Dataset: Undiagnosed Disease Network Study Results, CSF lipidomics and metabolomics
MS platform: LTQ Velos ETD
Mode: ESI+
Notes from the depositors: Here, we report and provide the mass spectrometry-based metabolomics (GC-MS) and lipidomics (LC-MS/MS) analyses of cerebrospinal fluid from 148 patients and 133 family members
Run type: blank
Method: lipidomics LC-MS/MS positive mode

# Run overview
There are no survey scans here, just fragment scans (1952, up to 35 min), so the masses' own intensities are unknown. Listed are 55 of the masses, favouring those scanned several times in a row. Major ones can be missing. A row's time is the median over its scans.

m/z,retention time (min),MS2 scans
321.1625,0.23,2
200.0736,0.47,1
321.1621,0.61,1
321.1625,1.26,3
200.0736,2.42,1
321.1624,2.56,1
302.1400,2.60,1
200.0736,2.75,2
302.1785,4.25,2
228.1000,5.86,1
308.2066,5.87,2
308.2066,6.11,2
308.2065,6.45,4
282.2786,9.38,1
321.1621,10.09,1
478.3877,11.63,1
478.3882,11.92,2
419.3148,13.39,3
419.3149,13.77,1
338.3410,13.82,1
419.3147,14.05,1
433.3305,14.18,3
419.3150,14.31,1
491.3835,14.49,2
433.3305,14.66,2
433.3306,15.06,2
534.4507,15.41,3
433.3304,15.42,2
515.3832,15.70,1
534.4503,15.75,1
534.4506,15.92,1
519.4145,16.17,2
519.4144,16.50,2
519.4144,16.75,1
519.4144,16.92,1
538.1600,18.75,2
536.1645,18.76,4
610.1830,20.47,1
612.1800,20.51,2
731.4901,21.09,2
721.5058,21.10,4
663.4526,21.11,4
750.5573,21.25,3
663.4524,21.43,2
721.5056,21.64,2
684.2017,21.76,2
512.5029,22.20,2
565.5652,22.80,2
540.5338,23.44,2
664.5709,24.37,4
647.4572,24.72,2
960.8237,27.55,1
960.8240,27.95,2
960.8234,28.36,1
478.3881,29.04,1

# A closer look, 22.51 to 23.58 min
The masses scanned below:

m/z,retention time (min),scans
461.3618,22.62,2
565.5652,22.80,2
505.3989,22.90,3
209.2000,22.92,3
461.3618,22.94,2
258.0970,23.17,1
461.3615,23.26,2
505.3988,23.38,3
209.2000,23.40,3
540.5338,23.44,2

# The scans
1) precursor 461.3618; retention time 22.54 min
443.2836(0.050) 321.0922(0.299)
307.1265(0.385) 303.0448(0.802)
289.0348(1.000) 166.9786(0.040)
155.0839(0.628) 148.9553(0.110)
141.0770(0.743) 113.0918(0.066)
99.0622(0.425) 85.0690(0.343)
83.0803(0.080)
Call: The ion is C29H49O4+. A better scan would help confirm this. Some main peaks are unassigned, so the spectrum may be mixed.

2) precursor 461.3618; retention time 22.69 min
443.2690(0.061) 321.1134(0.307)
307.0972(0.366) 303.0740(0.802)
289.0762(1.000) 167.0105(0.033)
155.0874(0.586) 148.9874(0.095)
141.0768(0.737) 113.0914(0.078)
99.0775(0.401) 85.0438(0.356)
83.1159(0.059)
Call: The ion is C29H49O4+. A better scan would help confirm this. Some main peaks are unassigned, so the spectrum may be mixed.

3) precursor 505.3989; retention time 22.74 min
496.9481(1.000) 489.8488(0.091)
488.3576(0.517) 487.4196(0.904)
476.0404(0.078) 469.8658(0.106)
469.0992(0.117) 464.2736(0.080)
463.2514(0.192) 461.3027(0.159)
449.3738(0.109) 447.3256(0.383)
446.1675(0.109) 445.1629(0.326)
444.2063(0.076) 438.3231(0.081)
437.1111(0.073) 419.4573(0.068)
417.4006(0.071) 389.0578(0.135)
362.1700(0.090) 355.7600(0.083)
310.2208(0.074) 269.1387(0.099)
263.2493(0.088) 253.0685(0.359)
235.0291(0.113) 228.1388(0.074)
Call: Best ion formula, uncertain: C30H53N2O4+. A better scan would help confirm this.

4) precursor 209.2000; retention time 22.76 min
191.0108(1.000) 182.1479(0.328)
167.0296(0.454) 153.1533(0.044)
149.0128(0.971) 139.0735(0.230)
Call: The ion is C13H25N2+. A better scan would help confirm this. Some main peaks are unassigned, so the spectrum may be mixed.

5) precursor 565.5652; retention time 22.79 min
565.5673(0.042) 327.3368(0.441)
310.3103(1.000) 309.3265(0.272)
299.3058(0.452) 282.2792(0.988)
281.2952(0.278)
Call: [M+H]+ of C36H72N2O2; probably N-[2-(hexadecanoylamino)ethyl]octadecanamide, CCCCCCCCCCCCCCCCCC(=O)NCCNC(=O)CCCCCCCCCCCCCCC or a near isomer. Class: Fatty Acyls.
Assigned peaks: 281.2952 C18H37N2+; 282.2792 C18H36NO+; 299.3058 C18H39N2O+; 309.3265 C20H41N2+; 310.3103 C20H40NO+; 327.3368 C20H43N2O+; 565.5673 C36H73N2O2+ precursor

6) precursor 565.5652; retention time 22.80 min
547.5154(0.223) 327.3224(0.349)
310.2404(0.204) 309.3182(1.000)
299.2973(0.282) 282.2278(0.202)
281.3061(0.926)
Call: [M+H]+ of C36H72N2O2; a weak lead is N-[2-(hexadecanoylamino)ethyl]octadecanamide, CCCCCCCCCCCCCCCCCC(=O)NCCNC(=O)CCCCCCCCCCCCCCC or something close to it. A better scan would help confirm this.
Assigned peaks: 299.2973 C19H39O2+; 309.3182 C21H41O+

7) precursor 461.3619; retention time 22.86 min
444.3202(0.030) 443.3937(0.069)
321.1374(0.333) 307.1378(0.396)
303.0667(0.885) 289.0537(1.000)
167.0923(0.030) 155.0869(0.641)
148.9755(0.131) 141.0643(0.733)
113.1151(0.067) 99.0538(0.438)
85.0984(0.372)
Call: The ion is C29H49O4+. A better scan would help confirm this. Some main peaks are unassigned, so the spectrum may be mixed.

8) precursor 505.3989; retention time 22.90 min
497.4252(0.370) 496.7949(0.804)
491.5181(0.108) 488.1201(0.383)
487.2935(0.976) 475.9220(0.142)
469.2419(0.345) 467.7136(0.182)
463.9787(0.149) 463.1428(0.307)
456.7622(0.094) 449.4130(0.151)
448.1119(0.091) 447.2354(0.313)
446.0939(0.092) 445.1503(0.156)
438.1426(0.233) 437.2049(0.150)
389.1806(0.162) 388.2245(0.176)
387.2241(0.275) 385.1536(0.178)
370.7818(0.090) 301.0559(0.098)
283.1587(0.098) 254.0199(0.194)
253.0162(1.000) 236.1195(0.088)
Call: Best ion formula, uncertain: C30H53N2O4+. A better scan would help confirm this.

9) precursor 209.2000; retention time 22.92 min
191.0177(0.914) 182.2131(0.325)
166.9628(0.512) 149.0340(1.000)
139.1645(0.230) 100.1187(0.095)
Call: The ion is C13H25N2+. A better scan would help confirm this. Some main peaks are unassigned, so the spectrum may be mixed.

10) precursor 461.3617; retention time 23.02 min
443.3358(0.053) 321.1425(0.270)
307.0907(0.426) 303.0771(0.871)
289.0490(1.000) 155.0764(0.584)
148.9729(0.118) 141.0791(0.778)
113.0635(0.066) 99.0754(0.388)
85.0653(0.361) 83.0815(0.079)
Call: The ion is C29H49O4+. A better scan would help confirm this. Some main peaks are unassigned, so the spectrum may be mixed.

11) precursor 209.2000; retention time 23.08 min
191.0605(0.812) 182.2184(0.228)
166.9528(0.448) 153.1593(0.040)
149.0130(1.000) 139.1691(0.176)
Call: Best ion formula, uncertain: C13H25N2+. A better scan would help confirm this. Some main peaks are unassigned, so the spectrum may be mixed.

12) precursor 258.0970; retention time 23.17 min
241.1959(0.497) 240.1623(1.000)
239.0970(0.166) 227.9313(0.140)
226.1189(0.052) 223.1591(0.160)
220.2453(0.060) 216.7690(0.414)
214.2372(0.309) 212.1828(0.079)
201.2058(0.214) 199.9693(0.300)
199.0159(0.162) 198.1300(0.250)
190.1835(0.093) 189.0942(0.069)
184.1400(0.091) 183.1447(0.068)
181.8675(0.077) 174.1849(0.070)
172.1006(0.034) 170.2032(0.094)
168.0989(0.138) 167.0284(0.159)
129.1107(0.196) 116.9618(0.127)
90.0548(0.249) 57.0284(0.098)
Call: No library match. Formula: undetermined. Fragments with one fitting formula: 90.0548 C3H8NO2+.

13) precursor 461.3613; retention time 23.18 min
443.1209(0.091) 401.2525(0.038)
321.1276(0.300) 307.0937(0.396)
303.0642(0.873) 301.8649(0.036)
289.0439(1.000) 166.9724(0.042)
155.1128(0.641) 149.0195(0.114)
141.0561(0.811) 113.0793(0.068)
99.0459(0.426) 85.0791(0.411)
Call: Best ion formula, uncertain: C29H49O4+. A better scan would help confirm this. Some main peaks are unassigned, so the spectrum may be mixed.

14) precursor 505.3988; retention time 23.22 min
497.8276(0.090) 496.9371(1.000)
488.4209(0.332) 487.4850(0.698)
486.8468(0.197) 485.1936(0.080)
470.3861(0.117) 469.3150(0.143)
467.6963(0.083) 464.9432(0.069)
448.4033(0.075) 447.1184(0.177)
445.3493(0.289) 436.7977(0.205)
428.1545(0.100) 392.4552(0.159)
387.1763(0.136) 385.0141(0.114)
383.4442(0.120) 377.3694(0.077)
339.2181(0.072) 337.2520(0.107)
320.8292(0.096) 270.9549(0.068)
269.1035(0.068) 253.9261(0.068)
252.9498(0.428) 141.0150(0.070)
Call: Best ion formula, uncertain: C30H53N2O4+. A better scan would help confirm this. Some main peaks are unassigned, so the spectrum may be mixed.

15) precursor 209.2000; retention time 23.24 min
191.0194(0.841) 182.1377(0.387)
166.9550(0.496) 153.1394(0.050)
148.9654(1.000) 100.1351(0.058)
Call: Best ion formula, uncertain: C13H25N2+. A better scan would help confirm this. Some main peaks are unassigned, so the spectrum may be mixed.

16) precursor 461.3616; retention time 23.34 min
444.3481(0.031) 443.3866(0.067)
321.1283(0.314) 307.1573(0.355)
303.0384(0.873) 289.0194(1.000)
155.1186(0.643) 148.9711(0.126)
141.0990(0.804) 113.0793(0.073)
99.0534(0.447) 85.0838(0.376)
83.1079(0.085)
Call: The ion is C29H49O4+. A better scan would help confirm this. Some main peaks are unassigned, so the spectrum may be mixed.

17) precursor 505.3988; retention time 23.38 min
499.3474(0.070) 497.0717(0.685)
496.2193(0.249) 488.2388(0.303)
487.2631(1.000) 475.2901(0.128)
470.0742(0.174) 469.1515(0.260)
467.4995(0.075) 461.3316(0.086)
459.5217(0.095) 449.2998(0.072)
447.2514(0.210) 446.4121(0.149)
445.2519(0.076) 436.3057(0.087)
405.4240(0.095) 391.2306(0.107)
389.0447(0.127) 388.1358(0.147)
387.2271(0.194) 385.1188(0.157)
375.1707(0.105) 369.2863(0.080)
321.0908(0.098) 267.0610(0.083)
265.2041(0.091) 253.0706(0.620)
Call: Best ion formula, uncertain: C30H53N2O4+. A better scan would help confirm this. Some main peaks are unassigned, so the spectrum may be mixed.

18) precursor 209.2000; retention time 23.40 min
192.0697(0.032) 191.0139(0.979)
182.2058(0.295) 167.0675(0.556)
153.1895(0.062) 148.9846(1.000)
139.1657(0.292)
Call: The ion is C13H25N2+. A better scan would help confirm this. Some main peaks are unassigned, so the spectrum may be mixed.

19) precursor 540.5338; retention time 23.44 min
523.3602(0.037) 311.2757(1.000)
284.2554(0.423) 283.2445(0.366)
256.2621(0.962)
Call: The ion is C34H70NO3+. A better scan would help confirm this.

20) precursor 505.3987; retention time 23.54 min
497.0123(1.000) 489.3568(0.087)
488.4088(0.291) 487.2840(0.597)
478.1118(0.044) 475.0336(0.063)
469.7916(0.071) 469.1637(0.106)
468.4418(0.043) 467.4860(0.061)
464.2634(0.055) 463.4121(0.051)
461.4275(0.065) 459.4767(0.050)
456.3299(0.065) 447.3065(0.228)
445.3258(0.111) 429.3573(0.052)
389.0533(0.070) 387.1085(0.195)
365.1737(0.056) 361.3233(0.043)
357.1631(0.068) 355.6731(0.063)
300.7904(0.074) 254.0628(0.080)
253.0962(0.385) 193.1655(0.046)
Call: Best ion formula, uncertain: C30H53N2O4+. A better scan would help confirm this.

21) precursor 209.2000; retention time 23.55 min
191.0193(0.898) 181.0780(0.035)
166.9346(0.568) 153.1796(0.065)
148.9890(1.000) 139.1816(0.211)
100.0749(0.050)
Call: The ion is C13H25N2+. A better scan would help confirm this. Some main peaks are unassigned, so the spectrum may be mixed.

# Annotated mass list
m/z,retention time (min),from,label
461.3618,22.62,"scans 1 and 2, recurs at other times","probably C29H49O4+ (the spectrum may be mixed) (perhaps background, or a peak's tail)"
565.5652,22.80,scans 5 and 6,"likely N-[2-(hexadecanoylamino)ethyl]octadecanamide or an isomer, C36H72N2O2 [M+H]+, usually a lab contaminant"
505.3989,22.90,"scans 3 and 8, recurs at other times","tentatively C30H53N2O4+ (perhaps background, or a peak's tail)"
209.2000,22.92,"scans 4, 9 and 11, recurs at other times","probably C13H25N2+ (the spectrum may be mixed) (perhaps background, or a peak's tail)"
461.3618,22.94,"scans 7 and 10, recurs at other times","probably C29H49O4+ (the spectrum may be mixed) (perhaps background, or a peak's tail)"
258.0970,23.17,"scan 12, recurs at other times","unlabelled (perhaps background, or a peak's tail)"
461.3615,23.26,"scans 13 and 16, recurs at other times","tentatively C29H49O4+ (the spectrum may be mixed) (perhaps background, or a peak's tail)"
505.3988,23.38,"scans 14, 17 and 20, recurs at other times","tentatively C30H53N2O4+ (the spectrum may be mixed) (perhaps background, or a peak's tail)"
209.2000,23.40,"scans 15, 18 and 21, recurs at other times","tentatively C13H25N2+ (the spectrum may be mixed) (perhaps background, or a peak's tail)"
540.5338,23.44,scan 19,probably C34H70NO3+